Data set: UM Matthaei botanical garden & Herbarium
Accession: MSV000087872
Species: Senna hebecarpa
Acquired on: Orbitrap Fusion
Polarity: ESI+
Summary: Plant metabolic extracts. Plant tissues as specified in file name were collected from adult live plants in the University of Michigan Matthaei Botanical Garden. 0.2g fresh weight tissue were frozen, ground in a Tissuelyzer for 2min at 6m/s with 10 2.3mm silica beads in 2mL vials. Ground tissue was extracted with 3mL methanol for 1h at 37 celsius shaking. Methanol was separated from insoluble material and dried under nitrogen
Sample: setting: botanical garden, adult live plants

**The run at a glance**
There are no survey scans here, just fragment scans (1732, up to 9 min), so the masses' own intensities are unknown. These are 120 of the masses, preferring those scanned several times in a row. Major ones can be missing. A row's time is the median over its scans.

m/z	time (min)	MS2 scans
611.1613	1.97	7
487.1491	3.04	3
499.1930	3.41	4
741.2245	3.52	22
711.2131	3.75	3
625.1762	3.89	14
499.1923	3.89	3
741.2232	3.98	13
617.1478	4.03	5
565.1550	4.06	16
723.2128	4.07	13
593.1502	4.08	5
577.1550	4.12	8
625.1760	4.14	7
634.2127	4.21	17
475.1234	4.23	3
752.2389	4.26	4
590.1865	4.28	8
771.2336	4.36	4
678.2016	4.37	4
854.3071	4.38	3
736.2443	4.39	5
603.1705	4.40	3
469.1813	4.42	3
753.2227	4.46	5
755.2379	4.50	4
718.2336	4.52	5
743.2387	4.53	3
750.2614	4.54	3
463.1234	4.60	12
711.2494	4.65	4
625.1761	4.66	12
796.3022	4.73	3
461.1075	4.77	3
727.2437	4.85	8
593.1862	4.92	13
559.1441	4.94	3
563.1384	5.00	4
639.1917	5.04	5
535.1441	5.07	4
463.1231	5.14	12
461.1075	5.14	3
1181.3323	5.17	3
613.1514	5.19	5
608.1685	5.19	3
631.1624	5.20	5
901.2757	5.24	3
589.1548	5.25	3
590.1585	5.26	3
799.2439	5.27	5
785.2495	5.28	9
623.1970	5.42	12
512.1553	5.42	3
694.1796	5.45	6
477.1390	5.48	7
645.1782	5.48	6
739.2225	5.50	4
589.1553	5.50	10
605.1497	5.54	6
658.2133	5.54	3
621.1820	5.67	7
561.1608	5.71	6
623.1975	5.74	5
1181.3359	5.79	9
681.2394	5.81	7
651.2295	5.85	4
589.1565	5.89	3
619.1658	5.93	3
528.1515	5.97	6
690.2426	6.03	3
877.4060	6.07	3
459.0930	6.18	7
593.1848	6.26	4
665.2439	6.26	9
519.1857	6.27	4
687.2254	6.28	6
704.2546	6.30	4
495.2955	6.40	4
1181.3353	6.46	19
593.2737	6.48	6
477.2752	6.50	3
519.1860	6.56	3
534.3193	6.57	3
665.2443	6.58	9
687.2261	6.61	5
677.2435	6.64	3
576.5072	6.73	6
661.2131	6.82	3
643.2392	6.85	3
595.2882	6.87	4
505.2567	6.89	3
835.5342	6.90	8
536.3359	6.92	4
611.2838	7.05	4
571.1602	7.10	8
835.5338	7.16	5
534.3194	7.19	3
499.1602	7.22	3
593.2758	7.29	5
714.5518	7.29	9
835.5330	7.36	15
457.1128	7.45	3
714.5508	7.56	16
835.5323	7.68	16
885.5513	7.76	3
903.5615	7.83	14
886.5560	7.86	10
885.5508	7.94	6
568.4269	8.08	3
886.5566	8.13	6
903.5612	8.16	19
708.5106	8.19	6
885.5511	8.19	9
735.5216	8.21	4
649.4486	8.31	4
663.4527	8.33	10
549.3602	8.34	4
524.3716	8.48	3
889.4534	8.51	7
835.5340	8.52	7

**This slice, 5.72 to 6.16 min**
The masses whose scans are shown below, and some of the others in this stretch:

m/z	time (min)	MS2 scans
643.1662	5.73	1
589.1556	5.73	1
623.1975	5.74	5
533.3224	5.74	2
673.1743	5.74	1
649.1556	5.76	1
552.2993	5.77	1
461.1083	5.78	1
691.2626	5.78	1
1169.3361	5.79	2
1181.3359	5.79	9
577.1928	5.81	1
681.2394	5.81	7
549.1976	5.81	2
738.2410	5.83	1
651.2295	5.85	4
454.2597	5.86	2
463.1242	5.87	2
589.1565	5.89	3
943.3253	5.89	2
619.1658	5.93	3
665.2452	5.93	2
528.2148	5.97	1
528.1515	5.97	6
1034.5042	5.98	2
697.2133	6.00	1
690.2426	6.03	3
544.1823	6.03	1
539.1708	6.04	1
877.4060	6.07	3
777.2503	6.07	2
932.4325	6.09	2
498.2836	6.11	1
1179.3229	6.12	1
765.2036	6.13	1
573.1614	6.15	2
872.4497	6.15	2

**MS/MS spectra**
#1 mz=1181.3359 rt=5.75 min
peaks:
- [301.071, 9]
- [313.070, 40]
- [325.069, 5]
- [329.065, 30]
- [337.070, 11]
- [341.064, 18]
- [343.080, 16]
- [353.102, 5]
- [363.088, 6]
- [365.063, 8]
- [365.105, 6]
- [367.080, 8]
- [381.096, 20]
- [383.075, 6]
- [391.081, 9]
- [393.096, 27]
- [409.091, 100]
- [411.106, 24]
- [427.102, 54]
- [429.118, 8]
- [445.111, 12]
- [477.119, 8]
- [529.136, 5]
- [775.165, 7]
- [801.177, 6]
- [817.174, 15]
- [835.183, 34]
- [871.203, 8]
Tentative composition C56H61O28+. Confidence 0.82.
Annotated peaks:
  301.071: C16H13O6+
  313.070: C17H13O6+
  325.069: C18H13O6+
  329.065: C17H13O7+
  337.070: C19H13O6+
  341.064: C18H13O7+
  343.080: C18H15O7+
  353.102: C20H17O6+
  363.088: C21H15O6+
  367.080: C20H15O7+
  381.096: C21H17O7+
  383.075: C20H15O8+
  391.081: C22H15O7+
  393.096: C22H17O7+
  409.091: C22H17O8+
  411.106: C22H19O8+
  427.102: C22H19O9+
  429.118: C22H21O9+
  445.111: C22H21O10+
  477.119: C26H21O9+
  871.203: C33H43O27+

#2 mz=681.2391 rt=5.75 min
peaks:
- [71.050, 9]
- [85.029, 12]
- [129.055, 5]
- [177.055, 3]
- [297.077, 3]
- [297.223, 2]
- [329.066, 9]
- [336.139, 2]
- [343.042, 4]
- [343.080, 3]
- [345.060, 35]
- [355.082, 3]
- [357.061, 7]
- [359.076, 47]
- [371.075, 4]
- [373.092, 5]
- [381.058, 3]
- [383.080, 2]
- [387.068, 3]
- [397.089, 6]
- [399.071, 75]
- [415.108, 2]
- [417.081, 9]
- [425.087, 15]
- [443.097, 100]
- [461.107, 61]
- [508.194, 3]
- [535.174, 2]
Likely formula C32H40O16 ([M+H]+, ion C32H41O16+). Confidence 0.91.
Annotated peaks:
  71.050: C4H7O+
  85.029: C4H5O2+
  129.055: C6H9O3+
  329.066: C17H13O7+
  345.060: C17H13O8+
  357.061: C18H13O8+
  359.076: C18H15O8+
  371.075: C19H15O8+
  373.092: C19H17O8+
  399.071: C20H15O9+
  417.081: C20H17O10+
  443.097: C22H19O10+
  461.107: C22H21O11+

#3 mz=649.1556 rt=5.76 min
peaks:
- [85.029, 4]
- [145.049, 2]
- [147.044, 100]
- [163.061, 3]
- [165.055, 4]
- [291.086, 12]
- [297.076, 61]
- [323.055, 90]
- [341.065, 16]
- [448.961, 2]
Tentative formulas, best first: C33H29O14+, score 0.77. The first would be C33H28O14 as [M+H]+. If C33H29O14+: peaks explained: 341.065 C18H13O7+, 323.055 C18H11O6+, 297.076 C17H13O5+, 291.086 C15H15O6+, 147.044 C9H7O2+. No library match.

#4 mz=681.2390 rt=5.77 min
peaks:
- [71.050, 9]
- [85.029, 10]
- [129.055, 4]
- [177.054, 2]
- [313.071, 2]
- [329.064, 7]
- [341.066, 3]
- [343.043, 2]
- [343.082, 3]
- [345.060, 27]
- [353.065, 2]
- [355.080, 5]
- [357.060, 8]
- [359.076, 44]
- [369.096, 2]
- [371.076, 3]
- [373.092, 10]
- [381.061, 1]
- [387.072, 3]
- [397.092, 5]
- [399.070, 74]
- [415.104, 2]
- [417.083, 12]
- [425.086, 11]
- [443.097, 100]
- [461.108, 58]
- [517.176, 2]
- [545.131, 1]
Likely formula C32H40O16 ([M+H]+, ion C32H41O16+). Confidence 0.91.
Annotated peaks:
  71.050: C4H7O+
  85.029: C4H5O2+
  345.060: C17H13O8+
  355.080: C19H15O7+
  357.060: C18H13O8+
  359.076: C18H15O8+
  373.092: C19H17O8+
  397.092: C21H17O8+
  399.070: C20H15O9+
  417.083: C20H17O10+
  443.097: C22H19O10+
  461.108: C22H21O11+

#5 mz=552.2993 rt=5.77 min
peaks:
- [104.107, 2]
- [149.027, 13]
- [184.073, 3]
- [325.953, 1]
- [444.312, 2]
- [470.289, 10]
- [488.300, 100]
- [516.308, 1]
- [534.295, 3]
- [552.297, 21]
Tentative formulas, best first: C29H46NO7S+, score 0.67. The first would be C29H45NO7S as [M+H]+. If C29H46NO7S+: fragment formulas: 488.300 C28H42NO6+, 470.289 C28H40NO5+, 149.027 C5H9O3S+. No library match.

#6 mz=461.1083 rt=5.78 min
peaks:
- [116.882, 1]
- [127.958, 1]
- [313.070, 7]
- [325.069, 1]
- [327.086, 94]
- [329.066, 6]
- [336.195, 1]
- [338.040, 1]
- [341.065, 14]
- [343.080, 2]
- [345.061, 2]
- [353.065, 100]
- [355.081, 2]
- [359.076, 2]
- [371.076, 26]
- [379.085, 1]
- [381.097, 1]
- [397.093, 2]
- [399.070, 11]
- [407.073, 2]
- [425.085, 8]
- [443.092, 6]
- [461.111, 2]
Tentative composition C22H21O11+. Confidence 0.86.
Annotated peaks:
  313.070: C17H13O6+ (C5H8O5 lost)
  327.086: C18H15O6+ (C4H6O5 lost)
  329.066: C17H13O7+ (C5H8O4 lost)
  341.065: C18H13O7+ (C4H8O4 lost)
  353.065: C19H13O7+ (C3H8O4 lost)
  371.076: C19H15O8+ (C3H6O3 lost)
  399.070: C20H15O9+ (C2H6O2 lost)
  425.085: C22H17O9+ (2 H2O lost)
  461.111: C22H21O11+ (precursor)

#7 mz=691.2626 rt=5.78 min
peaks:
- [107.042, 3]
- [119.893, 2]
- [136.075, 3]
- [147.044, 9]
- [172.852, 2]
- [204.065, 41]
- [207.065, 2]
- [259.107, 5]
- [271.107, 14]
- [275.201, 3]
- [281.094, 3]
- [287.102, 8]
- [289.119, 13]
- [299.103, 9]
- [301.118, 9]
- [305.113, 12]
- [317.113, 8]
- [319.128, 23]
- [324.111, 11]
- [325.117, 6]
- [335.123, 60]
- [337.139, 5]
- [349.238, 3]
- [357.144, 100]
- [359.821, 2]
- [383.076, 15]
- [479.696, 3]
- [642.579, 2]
Tentative formulas, best first: C38H40N2NaO9+, score 0.31. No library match.

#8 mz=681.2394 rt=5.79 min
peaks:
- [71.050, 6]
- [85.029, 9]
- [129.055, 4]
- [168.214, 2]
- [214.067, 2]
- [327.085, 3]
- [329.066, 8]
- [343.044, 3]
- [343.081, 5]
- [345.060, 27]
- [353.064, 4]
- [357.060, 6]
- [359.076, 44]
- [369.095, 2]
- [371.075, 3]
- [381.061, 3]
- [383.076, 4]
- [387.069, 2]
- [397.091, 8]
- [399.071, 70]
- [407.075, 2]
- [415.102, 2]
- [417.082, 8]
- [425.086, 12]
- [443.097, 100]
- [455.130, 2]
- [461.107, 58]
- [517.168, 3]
Likely formula C32H40O16 ([M+H]+, ion C32H41O16+). Confidence 0.91.
Annotated peaks:
  71.050: C4H7O+
  85.029: C4H5O2+
  329.066: C17H13O7+
  343.081: C18H15O7+
  345.060: C17H13O8+
  357.060: C18H13O8+
  359.076: C18H15O8+
  397.091: C21H17O8+
  399.071: C20H15O9+
  417.082: C20H17O10+
  443.097: C22H19O10+
  461.107: C22H21O11+

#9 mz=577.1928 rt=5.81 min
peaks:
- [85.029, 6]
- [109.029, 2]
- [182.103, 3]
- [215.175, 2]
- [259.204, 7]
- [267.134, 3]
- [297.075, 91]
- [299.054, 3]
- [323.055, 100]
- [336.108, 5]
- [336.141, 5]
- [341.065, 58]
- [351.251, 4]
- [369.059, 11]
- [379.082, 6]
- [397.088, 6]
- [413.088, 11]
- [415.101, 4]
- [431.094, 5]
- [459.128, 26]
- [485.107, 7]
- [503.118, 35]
Tentative composition C28H33O13+. Confidence 0.64.
Structure candidates for C28H32O13 [M+H]+, most likely first:
  diandraflavone, COc1cc2oc(-c3ccc(OC4OC(CO)C(O)C(O)C4O)cc3)cc(=O)c2c(O)c1C1CC(O)C(O)C(C)O1, p=0.08
  4'-O-Glucosylaciculatin, COc1cc(O)c2c(=O)cc(-c3ccc(OC4OC(CO)C(O)C(O)C4O)cc3)oc2c1C1CC(O)C(O)C(C)O1, p=0.06
  CCOC(=O)C1C(C(=O)OCC2OC(CC(O)CO)C(O)C2O)=Cc2cc(O)c(O)cc2C1c1ccc(O)c(O)c1 (in silico), p=0.03
  none of these, p=0.83
Annotated peaks:
  85.029: C4H5O2+
  297.075: C17H13O5+
  323.055: C18H11O6+
  341.065: C18H13O7+
  413.088: C21H17O9+ (C7H16O4 lost)
  459.128: C23H23O10+ (C5H10O3 lost)
  503.118: C24H23O12+ (C4H10O lost)

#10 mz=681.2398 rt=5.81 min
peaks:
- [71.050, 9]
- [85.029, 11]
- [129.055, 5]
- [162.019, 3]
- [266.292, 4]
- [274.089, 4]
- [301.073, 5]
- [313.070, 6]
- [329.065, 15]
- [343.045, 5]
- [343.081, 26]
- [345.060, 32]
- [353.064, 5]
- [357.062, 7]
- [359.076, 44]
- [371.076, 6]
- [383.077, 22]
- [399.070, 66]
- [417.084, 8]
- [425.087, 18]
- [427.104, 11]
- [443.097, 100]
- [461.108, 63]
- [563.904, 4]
Likely formula C32H40O16 ([M+H]+, ion C32H41O16+). Confidence 0.90.
Annotated peaks:
  71.050: C4H7O+
  85.029: C4H5O2+
  129.055: C6H9O3+
  313.070: C17H13O6+
  329.065: C17H13O7+
  343.045: C17H11O8+
  343.081: C18H15O7+
  345.060: C17H13O8+
  353.064: C19H13O7+
  357.062: C18H13O8+
  359.076: C18H15O8+
  371.076: C19H15O8+
  383.077: C20H15O8+
  399.070: C20H15O9+
  417.084: C20H17O10+
  427.104: C22H19O9+
  443.097: C22H19O10+
  461.108: C22H21O11+

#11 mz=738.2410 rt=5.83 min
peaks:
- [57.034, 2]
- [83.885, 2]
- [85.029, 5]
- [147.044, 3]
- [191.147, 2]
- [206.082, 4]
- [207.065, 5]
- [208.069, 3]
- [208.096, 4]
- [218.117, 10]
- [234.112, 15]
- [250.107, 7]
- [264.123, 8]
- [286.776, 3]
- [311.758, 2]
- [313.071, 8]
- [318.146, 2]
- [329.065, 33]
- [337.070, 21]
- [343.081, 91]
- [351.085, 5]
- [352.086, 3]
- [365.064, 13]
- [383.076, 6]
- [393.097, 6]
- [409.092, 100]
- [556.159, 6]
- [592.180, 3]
Tentative formulas, best first: C37H40NO15+, score 0.27. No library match.

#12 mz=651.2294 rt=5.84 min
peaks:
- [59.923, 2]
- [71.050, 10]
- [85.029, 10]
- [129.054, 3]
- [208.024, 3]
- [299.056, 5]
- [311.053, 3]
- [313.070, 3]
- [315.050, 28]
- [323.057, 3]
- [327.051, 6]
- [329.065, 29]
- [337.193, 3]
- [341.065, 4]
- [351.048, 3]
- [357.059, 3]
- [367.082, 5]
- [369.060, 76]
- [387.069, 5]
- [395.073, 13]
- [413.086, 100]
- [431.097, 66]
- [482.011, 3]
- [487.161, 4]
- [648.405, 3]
Tentative composition C31H39O15+. Confidence 0.76.
Annotated peaks:
  71.050: C4H7O+
  85.029: C4H5O2+
  299.056: C16H11O6+
  315.050: C16H11O7+
  327.051: C17H11O7+
  329.065: C17H13O7+
  367.082: C20H15O7+
  369.060: C19H13O8+
  413.086: C21H17O9+
  431.097: C21H19O10+
  487.161: C25H27O10+ (C6H12O5 lost)

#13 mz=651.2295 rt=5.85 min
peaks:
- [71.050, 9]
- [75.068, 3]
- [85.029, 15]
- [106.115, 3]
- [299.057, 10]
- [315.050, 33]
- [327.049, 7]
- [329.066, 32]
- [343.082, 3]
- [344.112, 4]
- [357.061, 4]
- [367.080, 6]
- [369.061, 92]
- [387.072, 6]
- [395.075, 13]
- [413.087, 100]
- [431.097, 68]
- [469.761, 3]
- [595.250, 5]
Tentative composition C31H39O15+. Confidence 0.76.
Annotated peaks:
  71.050: C4H7O+
  85.029: C4H5O2+
  299.057: C16H11O6+
  315.050: C16H11O7+
  327.049: C17H11O7+
  329.066: C17H13O7+
  367.080: C20H15O7+
  369.061: C19H13O8+
  387.072: C19H15O9+
  413.087: C21H17O9+
  431.097: C21H19O10+

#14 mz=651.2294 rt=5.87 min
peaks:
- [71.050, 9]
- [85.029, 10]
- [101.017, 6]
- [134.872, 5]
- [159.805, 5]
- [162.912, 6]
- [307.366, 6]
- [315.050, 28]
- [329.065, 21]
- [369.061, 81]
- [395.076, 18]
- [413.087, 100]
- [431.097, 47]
Tentative composition C31H39O15+. Confidence 0.76.
Annotated peaks:
  71.050: C4H7O+
  85.029: C4H5O2+
  315.050: C16H11O7+
  329.065: C17H13O7+
  369.061: C19H13O8+
  413.087: C21H17O9+
  431.097: C21H19O10+

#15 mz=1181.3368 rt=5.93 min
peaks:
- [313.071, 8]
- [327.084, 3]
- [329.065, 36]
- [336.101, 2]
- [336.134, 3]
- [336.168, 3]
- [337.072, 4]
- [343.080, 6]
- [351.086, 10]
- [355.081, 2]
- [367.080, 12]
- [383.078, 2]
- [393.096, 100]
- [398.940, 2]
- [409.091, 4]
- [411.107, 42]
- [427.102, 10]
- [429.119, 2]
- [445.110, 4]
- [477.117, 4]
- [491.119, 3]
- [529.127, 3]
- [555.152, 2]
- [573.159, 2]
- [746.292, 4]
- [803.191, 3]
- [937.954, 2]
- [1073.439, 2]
Ion formula C56H61O28+; adduct and structure open. Confidence 0.97. Likely class: Flavonoids.
Annotated peaks:
  313.071: C17H13O6+
  329.065: C17H13O7+
  343.080: C18H15O7+
  351.086: C20H15O6+
  367.080: C20H15O7+
  393.096: C22H17O7+
  409.091: C22H17O8+
  411.107: C22H19O8+
  427.102: C22H19O9+

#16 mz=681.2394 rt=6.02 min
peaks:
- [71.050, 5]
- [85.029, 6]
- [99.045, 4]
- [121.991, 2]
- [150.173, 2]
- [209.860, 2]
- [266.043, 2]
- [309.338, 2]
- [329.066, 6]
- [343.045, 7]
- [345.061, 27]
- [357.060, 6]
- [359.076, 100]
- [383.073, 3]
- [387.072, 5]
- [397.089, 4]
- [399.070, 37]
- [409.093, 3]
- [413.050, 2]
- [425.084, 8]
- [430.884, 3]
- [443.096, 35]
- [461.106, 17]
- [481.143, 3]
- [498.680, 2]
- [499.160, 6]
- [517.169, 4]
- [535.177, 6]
Likely formula C32H40O16 ([M+H]+, ion C32H41O16+). Confidence 0.88.
Annotated peaks:
  71.050: C4H7O+
  85.029: C4H5O2+
  99.045: C5H7O2+
  329.066: C17H13O7+
  343.045: C17H11O8+
  345.061: C17H13O8+
  357.060: C18H13O8+
  359.076: C18H15O8+
  387.072: C19H15O9+
  399.070: C20H15O9+
  443.096: C22H19O10+
  461.106: C22H21O11+
  499.160: C26H27O10+ (C6H14O6 lost)
  517.169: C26H29O11+ (C6H12O5 lost)

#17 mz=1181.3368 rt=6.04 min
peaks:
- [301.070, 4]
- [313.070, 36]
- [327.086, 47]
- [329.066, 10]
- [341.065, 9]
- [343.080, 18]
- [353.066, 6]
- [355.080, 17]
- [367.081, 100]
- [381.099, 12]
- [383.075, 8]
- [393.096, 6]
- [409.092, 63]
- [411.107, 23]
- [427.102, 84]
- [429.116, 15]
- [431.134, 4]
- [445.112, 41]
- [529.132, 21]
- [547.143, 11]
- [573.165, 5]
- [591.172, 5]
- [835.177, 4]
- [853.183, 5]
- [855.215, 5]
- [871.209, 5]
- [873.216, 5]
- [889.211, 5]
Ion formula C56H61O28+; adduct and structure open. A better scan would help confirm this. Confidence 0.95.
Annotated peaks:
  301.070: C16H13O6+
  313.070: C17H13O6+
  327.086: C18H15O6+
  329.066: C17H13O7+
  341.065: C18H13O7+
  343.080: C18H15O7+
  353.066: C19H13O7+
  367.081: C20H15O7+
  381.099: C21H17O7+
  383.075: C20H15O8+
  393.096: C22H17O7+
  409.092: C22H17O8+
  411.107: C22H19O8+
  427.102: C22H19O9+
  431.134: C22H23O9+
  445.112: C22H21O10+
  835.177: C33H39O25+
  853.183: C40H37O21+
  855.215: C44H39O18+
  871.209: C44H39O19+
  873.216: C33H45O27+
  889.211: C33H45O28+

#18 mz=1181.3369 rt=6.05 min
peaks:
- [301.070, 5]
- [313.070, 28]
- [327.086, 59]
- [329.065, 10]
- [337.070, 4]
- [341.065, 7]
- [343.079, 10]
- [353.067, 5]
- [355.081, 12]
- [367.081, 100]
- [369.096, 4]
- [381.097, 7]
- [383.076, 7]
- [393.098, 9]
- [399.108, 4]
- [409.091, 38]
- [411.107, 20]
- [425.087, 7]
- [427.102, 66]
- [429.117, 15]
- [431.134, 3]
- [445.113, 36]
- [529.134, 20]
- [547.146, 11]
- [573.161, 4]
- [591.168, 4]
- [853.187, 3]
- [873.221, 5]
Ion formula C56H61O28+; adduct and structure open. A better scan would help confirm this. Confidence 0.95.
Annotated peaks:
  301.070: C16H13O6+
  313.070: C17H13O6+
  327.086: C18H15O6+
  329.065: C17H13O7+
  341.065: C18H13O7+
  353.067: C19H13O7+
  355.081: C19H15O7+
  367.081: C20H15O7+
  369.096: C20H17O7+
  381.097: C21H17O7+
  383.076: C20H15O8+
  393.098: C22H17O7+
  409.091: C22H17O8+
  411.107: C22H19O8+
  425.087: C22H17O9+
  427.102: C22H19O9+
  429.117: C22H21O9+
  445.113: C22H21O10+
  873.221: C44H41O19+

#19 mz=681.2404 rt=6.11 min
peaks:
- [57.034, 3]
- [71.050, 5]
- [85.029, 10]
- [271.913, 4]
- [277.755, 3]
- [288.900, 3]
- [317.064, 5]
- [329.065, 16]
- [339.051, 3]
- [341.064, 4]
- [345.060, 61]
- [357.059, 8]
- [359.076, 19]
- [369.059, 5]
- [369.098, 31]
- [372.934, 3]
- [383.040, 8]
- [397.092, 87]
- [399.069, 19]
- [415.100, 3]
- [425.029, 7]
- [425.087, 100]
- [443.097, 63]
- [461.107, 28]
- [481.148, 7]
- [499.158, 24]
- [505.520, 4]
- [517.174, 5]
Likely formula C32H40O16 ([M+H]+, ion C32H41O16+). A better scan would help confirm this. Confidence 0.82.
Annotated peaks:
  71.050: C4H7O+
  85.029: C4H5O2+
  317.064: C16H13O7+
  329.065: C17H13O7+
  345.060: C17H13O8+
  359.076: C18H15O8+
  369.098: C20H17O7+
  397.092: C21H17O8+
  399.069: C20H15O9+
  443.097: C22H19O10+
  461.107: C22H21O11+
  499.158: C26H27O10+ (C6H14O6 lost)
  517.174: C26H29O11+ (C6H12O5 lost)

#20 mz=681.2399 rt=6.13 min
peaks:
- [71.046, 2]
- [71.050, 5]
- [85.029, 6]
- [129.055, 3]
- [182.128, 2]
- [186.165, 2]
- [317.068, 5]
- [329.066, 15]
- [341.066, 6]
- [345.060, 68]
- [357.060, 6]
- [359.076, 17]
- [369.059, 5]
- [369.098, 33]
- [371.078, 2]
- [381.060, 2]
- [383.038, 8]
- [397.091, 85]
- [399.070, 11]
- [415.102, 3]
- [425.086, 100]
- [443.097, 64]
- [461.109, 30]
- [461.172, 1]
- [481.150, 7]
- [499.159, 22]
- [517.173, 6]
Likely formula C32H40O16 ([M+H]+, ion C32H41O16+). A better scan would help confirm this. Confidence 0.80.
Annotated peaks:
  71.050: C4H7O+
  85.029: C4H5O2+
  317.068: C16H13O7+
  329.066: C17H13O7+
  341.066: C18H13O7+
  345.060: C17H13O8+
  357.060: C18H13O8+
  359.076: C18H15O8+
  369.098: C20H17O7+
  397.091: C21H17O8+
  399.070: C20H15O9+
  443.097: C22H19O10+
  461.109: C22H21O11+
  499.159: C26H27O10+ (C6H14O6 lost)
  517.173: C26H29O11+ (C6H12O5 lost)

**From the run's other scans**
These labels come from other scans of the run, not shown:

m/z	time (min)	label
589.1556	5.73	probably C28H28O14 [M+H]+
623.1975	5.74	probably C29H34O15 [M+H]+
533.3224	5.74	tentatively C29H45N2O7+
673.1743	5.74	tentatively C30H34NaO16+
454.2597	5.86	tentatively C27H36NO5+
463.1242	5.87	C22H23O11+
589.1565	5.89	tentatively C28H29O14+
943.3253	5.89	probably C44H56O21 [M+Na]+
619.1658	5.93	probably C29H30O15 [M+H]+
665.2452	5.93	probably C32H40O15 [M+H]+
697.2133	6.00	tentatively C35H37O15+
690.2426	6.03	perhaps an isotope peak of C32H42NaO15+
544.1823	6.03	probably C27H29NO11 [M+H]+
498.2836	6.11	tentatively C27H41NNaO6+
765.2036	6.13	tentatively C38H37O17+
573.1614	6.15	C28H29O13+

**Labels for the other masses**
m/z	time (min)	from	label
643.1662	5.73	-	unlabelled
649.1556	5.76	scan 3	unlabelled
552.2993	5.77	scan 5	unlabelled
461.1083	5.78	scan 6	tentatively C22H21O11+
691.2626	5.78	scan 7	unlabelled
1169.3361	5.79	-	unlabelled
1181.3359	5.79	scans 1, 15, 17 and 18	tentatively C56H61O28+
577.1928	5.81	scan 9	tentatively C28H33O13+
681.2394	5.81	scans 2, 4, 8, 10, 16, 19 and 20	probably C32H40O16 [M+H]+
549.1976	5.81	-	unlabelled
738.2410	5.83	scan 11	unlabelled
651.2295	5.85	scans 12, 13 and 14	tentatively C31H39O15+
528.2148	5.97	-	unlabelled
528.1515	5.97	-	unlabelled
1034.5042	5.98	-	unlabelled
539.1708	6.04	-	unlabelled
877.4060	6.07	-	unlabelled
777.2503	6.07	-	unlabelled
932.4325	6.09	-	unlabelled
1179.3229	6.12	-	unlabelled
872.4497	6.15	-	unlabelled